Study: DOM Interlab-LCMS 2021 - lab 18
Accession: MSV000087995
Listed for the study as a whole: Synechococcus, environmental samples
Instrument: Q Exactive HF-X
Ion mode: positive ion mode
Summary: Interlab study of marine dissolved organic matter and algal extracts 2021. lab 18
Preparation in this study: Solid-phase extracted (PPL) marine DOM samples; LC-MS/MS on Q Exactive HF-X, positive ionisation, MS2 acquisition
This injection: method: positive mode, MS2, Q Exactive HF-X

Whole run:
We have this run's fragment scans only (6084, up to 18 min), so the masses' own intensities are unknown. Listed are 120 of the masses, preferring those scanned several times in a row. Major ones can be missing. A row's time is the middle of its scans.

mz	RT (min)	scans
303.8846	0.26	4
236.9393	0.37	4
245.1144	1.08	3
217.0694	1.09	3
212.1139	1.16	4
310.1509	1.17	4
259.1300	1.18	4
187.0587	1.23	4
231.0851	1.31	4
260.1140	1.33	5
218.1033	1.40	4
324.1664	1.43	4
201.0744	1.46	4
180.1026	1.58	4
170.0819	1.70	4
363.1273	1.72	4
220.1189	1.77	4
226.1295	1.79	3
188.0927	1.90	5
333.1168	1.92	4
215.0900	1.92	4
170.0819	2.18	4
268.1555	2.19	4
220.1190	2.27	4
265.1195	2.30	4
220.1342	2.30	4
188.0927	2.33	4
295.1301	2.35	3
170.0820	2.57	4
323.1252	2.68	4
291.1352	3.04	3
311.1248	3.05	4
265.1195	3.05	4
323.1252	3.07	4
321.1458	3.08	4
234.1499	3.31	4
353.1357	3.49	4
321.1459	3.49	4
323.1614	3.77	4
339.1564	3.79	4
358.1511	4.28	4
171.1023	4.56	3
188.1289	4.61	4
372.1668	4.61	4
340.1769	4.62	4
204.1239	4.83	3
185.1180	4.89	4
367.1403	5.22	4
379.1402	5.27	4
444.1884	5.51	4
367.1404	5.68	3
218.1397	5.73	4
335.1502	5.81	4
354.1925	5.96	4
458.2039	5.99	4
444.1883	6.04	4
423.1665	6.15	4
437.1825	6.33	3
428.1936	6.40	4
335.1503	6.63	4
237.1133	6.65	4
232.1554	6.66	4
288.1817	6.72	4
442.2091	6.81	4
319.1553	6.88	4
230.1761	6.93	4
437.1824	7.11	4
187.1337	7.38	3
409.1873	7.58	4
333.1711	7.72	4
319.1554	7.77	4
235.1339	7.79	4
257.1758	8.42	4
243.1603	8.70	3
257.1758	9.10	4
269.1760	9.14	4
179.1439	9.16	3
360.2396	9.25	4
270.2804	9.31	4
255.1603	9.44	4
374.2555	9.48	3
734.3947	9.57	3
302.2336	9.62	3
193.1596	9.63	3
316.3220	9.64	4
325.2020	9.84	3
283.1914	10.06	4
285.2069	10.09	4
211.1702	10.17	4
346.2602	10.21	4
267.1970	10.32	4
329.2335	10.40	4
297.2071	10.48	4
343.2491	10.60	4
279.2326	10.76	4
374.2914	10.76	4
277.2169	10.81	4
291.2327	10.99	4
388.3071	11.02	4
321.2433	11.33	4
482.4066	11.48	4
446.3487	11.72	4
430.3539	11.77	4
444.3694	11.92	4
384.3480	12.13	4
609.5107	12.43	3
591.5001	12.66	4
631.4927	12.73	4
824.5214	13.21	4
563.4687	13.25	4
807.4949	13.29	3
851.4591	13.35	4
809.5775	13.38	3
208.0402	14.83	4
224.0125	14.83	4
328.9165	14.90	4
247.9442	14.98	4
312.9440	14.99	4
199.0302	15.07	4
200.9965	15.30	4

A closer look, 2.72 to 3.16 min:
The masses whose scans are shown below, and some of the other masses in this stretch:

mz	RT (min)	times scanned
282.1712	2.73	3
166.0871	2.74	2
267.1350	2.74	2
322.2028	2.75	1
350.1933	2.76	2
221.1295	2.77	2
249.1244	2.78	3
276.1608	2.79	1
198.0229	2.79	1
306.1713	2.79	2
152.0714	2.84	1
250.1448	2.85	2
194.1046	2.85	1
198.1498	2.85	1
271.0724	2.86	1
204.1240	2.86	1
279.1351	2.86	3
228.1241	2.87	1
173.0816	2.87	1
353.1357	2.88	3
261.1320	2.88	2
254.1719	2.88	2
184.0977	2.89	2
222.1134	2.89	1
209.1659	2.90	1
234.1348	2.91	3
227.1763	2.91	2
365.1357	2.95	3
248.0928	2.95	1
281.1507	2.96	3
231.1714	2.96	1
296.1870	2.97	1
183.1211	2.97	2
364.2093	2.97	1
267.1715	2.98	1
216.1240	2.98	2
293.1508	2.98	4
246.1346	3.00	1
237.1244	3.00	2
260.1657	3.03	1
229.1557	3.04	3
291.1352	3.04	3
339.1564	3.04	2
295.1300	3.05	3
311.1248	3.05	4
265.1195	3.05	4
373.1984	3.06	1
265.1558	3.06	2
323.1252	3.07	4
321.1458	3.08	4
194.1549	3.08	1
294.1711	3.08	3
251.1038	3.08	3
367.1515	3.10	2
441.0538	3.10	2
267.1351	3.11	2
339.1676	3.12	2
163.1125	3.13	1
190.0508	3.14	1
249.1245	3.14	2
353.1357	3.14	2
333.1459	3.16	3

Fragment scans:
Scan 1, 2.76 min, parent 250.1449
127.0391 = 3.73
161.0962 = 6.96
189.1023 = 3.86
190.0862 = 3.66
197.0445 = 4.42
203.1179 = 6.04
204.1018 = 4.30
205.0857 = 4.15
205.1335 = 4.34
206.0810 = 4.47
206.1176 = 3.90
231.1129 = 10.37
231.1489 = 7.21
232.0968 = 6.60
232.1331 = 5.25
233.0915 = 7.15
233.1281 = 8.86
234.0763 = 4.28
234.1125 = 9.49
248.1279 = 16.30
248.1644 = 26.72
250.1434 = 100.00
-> Best ion formula, uncertain: C14H20NO3+.

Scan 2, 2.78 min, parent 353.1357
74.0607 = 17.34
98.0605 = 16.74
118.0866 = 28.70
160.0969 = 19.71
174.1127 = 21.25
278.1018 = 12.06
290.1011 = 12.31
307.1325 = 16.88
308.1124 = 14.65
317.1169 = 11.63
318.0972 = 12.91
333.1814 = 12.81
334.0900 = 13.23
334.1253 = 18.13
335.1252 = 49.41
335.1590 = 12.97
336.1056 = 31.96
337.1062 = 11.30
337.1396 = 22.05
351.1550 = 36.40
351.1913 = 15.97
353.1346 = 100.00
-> Best ion formula, uncertain: C16H21N2O7+.
Candidates for C16H17NO7 [M+NH4]+, with the chance of each:
Salfredin A7, CC(C(=O)O)C1Cc2c(cc3c(c2O)CN(C(C)C(=O)O)C3=O)O1 15%
not listed 85%
Peak formulas, by exact mass:
74.0607: C3H8NO+
98.0605: C5H8NO+
118.0866: C5H12NO2+
160.0969: C7H14NO3+
174.1127: C8H16NO3+
278.1018: C14H16NO5+
308.1124: C15H18NO6+
318.0972: C16H16NO6+
335.1252: C16H19N2O6+
353.1346: precursor

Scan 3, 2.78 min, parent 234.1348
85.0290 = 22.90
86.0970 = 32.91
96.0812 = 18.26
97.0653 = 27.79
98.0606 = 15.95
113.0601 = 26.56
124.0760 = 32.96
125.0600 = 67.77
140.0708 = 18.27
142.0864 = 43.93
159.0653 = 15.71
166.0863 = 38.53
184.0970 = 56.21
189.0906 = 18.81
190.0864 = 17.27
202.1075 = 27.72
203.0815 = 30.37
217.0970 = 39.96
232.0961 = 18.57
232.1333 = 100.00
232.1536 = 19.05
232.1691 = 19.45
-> C10H20NO5+; most likely C10H19NO5 as [M+H]+. No structure assigned.
Peak formulas, by exact mass:
85.0290: C4H5O2+
86.0970: C5H12N+
96.0812: C6H10N+
97.0653: C6H9O+
98.0606: C5H8NO+
113.0601: C6H9O2+
124.0760: C7H10NO+
125.0600: C7H9O2+
140.0708: C7H10NO2+
142.0864: C7H12NO2+
159.0653: C7H11O4+
166.0863: C9H12NO2+
184.0970: C9H14NO3+
202.1075: C9H16NO4+

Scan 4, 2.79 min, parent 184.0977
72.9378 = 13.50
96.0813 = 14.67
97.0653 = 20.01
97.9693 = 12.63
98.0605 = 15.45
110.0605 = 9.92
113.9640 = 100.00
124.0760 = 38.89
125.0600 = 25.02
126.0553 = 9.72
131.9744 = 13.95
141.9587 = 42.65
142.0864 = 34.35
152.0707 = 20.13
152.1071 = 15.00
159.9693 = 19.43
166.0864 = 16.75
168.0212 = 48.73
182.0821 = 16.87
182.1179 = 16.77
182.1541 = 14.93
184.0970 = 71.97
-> Best ion formula, uncertain: C9H14NO3+.

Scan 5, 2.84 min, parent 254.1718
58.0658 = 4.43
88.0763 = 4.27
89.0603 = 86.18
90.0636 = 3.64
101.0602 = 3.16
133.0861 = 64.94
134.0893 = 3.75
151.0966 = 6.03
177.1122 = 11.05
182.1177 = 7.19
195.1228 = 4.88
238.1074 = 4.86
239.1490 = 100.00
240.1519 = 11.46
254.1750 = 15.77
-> Small ions: 89.0603 C4H9O2+. Ranked ion formulas (unconfirmed): C9H24N3O5+, score 0.08.

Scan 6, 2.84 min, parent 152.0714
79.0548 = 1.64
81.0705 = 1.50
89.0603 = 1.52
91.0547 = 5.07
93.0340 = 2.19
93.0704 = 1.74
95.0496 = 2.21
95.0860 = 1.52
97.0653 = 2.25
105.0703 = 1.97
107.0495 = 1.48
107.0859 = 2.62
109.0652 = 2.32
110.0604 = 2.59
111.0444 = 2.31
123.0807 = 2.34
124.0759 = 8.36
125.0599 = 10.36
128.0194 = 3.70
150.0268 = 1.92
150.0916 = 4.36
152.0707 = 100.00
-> C8H10NO2+; most likely C8H9NO2 as [M+H]+. No structure assigned.
Peak formulas, by exact mass:
79.0548: C6H7+
81.0705: C6H9+
91.0547: C7H7+
93.0340: C6H5O+
93.0704: C7H9+
95.0496: C6H7O+
97.0653: C6H9O+
107.0495: C7H7O+
109.0652: C7H9O+
110.0604: C6H8NO+
111.0444: C6H7O2+
124.0759: C7H10NO+
125.0599: C7H9O2+
152.0707: precursor

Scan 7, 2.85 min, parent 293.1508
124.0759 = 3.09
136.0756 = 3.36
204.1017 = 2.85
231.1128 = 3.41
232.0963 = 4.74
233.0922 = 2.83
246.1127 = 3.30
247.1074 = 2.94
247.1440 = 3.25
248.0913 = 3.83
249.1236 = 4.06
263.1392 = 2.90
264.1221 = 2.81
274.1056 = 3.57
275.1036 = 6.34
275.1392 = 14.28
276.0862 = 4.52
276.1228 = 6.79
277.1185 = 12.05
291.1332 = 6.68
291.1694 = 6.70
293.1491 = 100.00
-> Ion formula C15H21N2O4+; adduct and structure open.
Peak formulas, by exact mass:
124.0759: C7H10NO+
136.0756: C8H10NO+
204.1017: C12H14NO2+
231.1128: C13H15N2O2+
233.0922: C12H13N2O3+
246.1127: C14H16NO3+
247.1074: C13H15N2O3+
247.1440: C14H19N2O2+
248.0913: C13H14NO4+
249.1236: C13H17N2O3+
263.1392: C14H19N2O3+
275.1392: C15H19N2O3+
276.1228: C15H18NO4+
277.1185: C14H17N2O4+
293.1491: precursor

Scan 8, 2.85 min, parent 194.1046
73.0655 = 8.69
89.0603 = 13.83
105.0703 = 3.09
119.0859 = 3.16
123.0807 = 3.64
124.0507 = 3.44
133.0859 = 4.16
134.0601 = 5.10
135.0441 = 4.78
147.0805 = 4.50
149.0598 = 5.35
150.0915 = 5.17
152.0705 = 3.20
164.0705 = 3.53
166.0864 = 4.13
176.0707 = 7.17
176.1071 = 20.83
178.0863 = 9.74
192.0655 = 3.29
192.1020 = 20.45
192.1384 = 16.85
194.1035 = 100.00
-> Best ion formula, uncertain: C8H12N5O+. The call may need more than this one scan.

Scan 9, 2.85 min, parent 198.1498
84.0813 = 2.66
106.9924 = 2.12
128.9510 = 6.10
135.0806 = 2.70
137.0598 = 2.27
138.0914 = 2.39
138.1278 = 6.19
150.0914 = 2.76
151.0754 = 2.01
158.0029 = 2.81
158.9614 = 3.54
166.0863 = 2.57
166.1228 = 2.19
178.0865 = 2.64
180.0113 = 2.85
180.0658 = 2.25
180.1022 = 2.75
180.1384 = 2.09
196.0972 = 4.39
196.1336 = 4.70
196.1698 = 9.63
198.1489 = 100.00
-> Best ion formula, uncertain: C11H20NO2+.

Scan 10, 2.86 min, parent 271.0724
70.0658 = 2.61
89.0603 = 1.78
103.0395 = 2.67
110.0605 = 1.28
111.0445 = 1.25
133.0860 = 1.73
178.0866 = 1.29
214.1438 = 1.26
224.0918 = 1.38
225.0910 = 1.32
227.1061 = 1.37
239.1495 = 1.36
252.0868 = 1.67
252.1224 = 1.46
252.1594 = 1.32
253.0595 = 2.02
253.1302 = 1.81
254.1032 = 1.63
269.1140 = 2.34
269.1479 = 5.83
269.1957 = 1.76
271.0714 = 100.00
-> Small ions: 111.0445 C6H7O2+, 103.0395 C4H7O3+, 89.0603 C4H9O2+, 70.0658 C4H8N+.

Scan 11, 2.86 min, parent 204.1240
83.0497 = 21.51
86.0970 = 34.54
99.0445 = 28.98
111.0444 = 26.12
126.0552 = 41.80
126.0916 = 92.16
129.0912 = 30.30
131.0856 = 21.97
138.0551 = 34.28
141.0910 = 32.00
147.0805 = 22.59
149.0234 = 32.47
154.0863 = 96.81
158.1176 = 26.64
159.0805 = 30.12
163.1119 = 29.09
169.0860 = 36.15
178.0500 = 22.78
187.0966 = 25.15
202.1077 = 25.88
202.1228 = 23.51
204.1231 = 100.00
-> Ion formula C9H18NO4+; adduct and structure open.
Peak formulas, by exact mass:
83.0497: C5H7O+
86.0970: C5H12N+
99.0445: C5H7O2+
111.0444: C6H7O2+
126.0552: C6H8NO2+
126.0916: C7H12NO+
129.0912: C7H13O2+
138.0551: C7H8NO2+
141.0910: C8H13O2+
154.0863: C8H12NO2+
158.1176: C8H16NO2+
169.0860: C9H13O3+
187.0966: C9H15O4+
204.1231: precursor

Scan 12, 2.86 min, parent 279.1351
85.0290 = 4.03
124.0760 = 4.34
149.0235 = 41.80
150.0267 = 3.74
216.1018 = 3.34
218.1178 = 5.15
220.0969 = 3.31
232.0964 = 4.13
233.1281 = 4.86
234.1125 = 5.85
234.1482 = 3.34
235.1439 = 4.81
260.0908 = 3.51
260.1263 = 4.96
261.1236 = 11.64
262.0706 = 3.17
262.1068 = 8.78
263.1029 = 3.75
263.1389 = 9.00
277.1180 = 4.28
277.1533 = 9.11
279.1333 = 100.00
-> Ion formula C14H19N2O4+; adduct and structure open.
Peak formulas, by exact mass:
85.0290: C4H5O2+
124.0760: C7H10NO+
149.0235: C8H5O3+
216.1018: C13H14NO2+
218.1178: C13H16NO2+
220.0969: C12H14NO3+
232.0964: C13H14NO3+
233.1281: C13H17N2O2+
234.1125: C13H16NO3+
235.1439: C13H19N2O2+
261.1236: C14H17N2O3+
263.1029: C13H15N2O4+
279.1333: precursor

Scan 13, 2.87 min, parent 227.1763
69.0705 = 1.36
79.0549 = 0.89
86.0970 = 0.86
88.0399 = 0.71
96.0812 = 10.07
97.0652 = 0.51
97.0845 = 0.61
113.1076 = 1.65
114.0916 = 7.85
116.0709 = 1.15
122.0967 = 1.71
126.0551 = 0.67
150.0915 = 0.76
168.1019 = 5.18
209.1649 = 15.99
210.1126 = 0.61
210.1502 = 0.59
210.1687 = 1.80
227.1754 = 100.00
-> Ion formula C12H23N2O2+; adduct and structure open.
Peak formulas, by exact mass:
69.0705: C5H9+
79.0549: C6H7+
86.0970: C5H12N+
88.0399: C3H6NO2+
96.0812: C6H10N+
113.1076: C6H13N2+
114.0916: C6H12NO+
116.0709: C5H10NO2+
122.0967: C8H12N+
126.0551: C6H8NO2+
150.0915: C9H12NO+
168.1019: C9H14NO2+
209.1649: C12H21N2O+
227.1754: precursor

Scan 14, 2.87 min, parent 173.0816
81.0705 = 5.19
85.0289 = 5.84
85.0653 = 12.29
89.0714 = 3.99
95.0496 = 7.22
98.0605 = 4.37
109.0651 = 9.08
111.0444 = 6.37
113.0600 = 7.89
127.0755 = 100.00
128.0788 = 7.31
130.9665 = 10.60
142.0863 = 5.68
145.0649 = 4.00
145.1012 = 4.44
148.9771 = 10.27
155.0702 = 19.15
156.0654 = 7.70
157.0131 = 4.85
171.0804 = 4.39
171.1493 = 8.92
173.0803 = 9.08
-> C8H13O4+; most likely C8H12O4 as [M+H]+. No structure assigned.
Peak formulas, by exact mass:
81.0705: C6H9+
85.0289: C4H5O2+
85.0653: C5H9O+
95.0496: C6H7O+
109.0651: C7H9O+
111.0444: C6H7O2+
113.0600: C6H9O2+
127.0755: C7H11O2+
155.0702: C8H11O3+
173.0803: precursor

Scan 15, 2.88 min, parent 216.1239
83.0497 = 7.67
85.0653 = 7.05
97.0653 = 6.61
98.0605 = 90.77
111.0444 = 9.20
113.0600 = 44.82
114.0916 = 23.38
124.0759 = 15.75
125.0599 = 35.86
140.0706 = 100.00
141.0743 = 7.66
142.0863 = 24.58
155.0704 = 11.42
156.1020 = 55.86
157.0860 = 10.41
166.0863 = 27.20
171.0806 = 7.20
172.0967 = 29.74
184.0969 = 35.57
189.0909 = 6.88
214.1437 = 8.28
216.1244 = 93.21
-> Ion formula C10H18NO4+; adduct and structure open.
Peak formulas, by exact mass:
83.0497: C5H7O+
85.0653: C5H9O+
97.0653: C6H9O+
98.0605: C5H8NO+
111.0444: C6H7O2+
113.0600: C6H9O2+
114.0916: C6H12NO+
124.0759: C7H10NO+
125.0599: C7H9O2+
140.0706: C7H10NO2+
142.0863: C7H12NO2+
155.0704: C8H11O3+
156.1020: C8H14NO2+
157.0860: C8H13O3+
166.0863: C9H12NO2+
172.0967: C8H14NO3+
184.0969: C9H14NO3+
216.1244: precursor

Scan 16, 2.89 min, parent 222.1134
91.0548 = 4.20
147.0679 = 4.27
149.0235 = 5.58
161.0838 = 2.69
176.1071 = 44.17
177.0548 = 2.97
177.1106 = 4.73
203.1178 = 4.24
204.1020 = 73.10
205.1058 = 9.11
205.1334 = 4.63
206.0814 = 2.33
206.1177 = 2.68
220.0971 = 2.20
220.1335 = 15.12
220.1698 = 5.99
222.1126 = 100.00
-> C12H16NO3+; most likely C12H15NO3 as [M+H]+. No structure assigned.
Peak formulas, by exact mass:
91.0548: C7H7+
149.0235: C8H5O3+
176.1071: C11H14NO+
177.0548: C10H9O3+
204.1020: C12H14NO2+
222.1126: precursor

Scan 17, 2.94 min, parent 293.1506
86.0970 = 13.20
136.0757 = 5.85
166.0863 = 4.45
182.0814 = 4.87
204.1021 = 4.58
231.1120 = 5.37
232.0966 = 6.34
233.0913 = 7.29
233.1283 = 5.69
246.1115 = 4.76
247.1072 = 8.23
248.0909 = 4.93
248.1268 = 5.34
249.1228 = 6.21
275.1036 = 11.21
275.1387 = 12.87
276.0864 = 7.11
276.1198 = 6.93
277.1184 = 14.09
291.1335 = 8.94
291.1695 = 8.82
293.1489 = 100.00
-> Best ion formula, uncertain: C15H21N2O4+.
Candidates for C15H20N2O4 [M+H]+, with the chance of each:
Bripiodionen, CC(C)C1OC(=C2C(=O)C(CC(N)=O)N=C2O)C=CC1C 13%
not listed 87%
Peak formulas, by exact mass:
86.0970: C5H12N+
136.0757: C8H10NO+
166.0863: C9H12NO2+
182.0814: C9H12NO3+
204.1021: C12H14NO2+
232.0966: C13H14NO3+
233.1283: C13H17N2O2+
247.1072: C13H15N2O3+
275.1387: C15H19N2O3+
277.1184: C14H17N2O4+
293.1489: precursor

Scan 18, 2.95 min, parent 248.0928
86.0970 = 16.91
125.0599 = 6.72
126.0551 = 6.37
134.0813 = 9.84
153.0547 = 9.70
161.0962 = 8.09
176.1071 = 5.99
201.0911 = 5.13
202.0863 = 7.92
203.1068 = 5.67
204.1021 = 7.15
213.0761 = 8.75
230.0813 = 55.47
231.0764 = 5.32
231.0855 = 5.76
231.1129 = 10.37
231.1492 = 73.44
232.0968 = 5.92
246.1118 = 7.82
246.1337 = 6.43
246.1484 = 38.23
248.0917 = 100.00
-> Best ion formula, uncertain: C13H14NO4+.

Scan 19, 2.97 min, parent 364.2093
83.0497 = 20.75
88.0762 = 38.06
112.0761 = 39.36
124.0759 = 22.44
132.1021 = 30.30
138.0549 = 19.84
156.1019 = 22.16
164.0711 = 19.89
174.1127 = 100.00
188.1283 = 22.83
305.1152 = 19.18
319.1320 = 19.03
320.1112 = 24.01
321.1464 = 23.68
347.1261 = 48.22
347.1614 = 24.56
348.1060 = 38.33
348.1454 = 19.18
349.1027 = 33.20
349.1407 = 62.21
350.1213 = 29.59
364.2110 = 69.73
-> Small ions: 112.0761 C6H10NO+, 88.0762 C4H10NO+, 83.0497 C5H7O+.

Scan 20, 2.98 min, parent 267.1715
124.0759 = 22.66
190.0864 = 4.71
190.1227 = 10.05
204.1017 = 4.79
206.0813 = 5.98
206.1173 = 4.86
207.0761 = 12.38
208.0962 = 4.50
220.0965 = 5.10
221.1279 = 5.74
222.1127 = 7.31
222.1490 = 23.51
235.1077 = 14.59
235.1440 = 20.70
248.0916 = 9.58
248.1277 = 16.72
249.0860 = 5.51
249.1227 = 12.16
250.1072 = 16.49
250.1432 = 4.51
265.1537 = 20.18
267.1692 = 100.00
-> Losses from the precursor: CH4O to 235.1440, CH3NO to 222.1490, C2H7N to 222.1127. Ranked ion formulas (unconfirmed): C14H23N2O3+, score 0.70. The first would be C14H22N2O3 as [M+H]+. Under C14H23N2O3+: peaks explained: 235.1440 C13H19N2O2+, 222.1490 C13H20NO2+, 222.1127 C12H16NO3+, 206.1173 C12H16NO2+, 204.1017 C12H14NO2+, 190.1227 C12H16NO+, 190.0864 C11H12NO2+, 124.0759 C7H10NO+.

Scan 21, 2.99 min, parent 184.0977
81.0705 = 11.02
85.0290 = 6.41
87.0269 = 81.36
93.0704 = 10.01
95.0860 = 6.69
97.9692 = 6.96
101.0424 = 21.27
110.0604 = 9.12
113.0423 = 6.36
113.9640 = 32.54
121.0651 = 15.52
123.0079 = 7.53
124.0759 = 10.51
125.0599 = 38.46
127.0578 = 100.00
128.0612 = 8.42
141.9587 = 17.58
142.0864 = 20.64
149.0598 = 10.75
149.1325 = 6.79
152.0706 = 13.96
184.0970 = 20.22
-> Best ion formula, uncertain: C9H14NO3+.

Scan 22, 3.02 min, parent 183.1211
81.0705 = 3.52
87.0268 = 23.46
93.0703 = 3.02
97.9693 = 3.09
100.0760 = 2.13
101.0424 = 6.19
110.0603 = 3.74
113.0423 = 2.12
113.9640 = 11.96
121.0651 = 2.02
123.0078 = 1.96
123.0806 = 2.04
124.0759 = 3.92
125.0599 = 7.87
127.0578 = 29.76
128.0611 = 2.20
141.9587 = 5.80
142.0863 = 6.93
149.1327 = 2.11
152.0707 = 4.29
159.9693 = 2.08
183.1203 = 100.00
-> Losses from the precursor: C4H8 to 127.0578. Small ions: 149.1327 C11H17+, 93.0703 C7H9+, 81.0705 C6H9+.

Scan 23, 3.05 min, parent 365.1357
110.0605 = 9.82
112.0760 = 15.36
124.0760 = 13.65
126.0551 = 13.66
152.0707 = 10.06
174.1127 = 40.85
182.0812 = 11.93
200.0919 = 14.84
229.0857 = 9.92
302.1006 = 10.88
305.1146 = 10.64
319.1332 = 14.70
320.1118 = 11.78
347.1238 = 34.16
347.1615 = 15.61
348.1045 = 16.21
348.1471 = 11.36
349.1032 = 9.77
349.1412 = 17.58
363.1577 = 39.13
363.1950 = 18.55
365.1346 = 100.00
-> Best ion formula, uncertain: C17H21N2O7+.
Peak formulas, by exact mass:
110.0605: C6H8NO+
112.0760: C6H10NO+
124.0760: C7H10NO+
126.0551: C6H8NO2+
152.0707: C8H10NO2+
174.1127: C8H16NO3+
182.0812: C9H12NO3+
200.0919: C9H14NO4+
229.0857: C14H13O3+
305.1146: C15H17N2O5+
347.1238: C17H19N2O6+
349.1032: C16H17N2O7+
365.1346: precursor

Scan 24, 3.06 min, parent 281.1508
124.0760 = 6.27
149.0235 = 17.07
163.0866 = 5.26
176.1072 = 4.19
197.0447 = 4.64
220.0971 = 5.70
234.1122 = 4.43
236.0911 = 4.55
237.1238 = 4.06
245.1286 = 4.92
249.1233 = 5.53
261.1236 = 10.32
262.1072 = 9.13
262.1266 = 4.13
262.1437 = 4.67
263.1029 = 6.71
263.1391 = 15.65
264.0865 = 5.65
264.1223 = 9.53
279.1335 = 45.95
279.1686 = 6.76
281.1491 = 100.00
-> Ion formula C14H21N2O4+; adduct and structure open.

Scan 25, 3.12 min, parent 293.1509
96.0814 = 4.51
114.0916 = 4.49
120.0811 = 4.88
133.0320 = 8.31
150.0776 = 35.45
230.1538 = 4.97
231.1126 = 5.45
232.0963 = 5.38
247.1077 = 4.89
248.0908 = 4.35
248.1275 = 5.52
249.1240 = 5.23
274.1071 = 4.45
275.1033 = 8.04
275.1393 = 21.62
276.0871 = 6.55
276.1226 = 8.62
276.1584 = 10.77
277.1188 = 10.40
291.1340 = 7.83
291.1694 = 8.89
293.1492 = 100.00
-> Best ion formula, uncertain: C15H21N2O4+. A better scan would help confirm this.

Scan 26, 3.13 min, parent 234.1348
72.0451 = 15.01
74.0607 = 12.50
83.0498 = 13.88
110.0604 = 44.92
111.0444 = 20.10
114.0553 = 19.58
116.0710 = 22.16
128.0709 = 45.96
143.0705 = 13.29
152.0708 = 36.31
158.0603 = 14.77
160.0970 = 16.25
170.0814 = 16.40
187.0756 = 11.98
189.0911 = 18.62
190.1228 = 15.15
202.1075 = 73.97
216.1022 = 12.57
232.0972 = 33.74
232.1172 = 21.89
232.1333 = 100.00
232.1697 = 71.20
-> Best ion formula, uncertain: C10H20NO5+.

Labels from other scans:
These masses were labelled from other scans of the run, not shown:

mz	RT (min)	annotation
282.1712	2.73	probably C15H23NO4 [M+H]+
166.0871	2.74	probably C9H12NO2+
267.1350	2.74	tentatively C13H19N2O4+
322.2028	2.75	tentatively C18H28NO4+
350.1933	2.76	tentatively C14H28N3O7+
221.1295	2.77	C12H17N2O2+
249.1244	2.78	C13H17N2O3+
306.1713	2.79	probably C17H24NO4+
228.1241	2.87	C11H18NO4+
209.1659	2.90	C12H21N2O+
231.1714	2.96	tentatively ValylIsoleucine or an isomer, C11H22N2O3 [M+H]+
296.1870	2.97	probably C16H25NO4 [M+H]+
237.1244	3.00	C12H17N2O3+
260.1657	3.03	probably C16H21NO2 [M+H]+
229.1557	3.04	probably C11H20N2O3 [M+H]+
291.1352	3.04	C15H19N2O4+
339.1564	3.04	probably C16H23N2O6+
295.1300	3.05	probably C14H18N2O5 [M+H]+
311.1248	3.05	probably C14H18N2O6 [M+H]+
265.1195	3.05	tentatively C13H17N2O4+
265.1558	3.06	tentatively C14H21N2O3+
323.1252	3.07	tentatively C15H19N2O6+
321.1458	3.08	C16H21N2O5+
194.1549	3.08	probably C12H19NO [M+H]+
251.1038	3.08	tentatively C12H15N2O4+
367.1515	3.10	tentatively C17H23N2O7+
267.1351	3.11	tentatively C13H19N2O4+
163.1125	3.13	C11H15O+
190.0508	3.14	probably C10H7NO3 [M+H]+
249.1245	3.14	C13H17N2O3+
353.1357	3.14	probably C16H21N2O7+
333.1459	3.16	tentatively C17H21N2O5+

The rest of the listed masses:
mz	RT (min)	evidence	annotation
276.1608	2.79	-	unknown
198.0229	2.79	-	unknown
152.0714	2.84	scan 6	probably C8H9NO2 [M+H]+
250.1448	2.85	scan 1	tentatively C14H20NO3+
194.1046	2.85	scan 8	tentatively C8H12N5O+
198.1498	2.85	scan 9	tentatively C11H20NO2+
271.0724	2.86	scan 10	unknown
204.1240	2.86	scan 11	C9H18NO4+
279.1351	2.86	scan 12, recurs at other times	C14H19N2O4+ (perhaps background, or a peak's tail)
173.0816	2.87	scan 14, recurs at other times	probably C8H12O4 [M+H]+ (perhaps background, or a peak's tail)
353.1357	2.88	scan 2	tentatively C16H21N2O7+
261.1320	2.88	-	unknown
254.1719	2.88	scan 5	unknown
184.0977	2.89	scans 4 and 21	tentatively C9H14NO3+
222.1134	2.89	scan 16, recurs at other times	probably C12H15NO3 [M+H]+ (perhaps background, or a peak's tail)
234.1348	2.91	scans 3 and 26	probably C10H19NO5 [M+H]+
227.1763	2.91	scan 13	C12H23N2O2+
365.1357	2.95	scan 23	tentatively C17H21N2O7+
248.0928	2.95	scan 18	tentatively C13H14NO4+
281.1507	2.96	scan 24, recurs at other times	probably C14H21N2O4+ (perhaps background, or a peak's tail)
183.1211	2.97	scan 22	unknown
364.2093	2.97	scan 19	unknown
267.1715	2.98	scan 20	unknown
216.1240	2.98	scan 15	C10H18NO4+
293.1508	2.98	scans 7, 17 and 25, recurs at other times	C15H21N2O4+ (perhaps background, or a peak's tail)
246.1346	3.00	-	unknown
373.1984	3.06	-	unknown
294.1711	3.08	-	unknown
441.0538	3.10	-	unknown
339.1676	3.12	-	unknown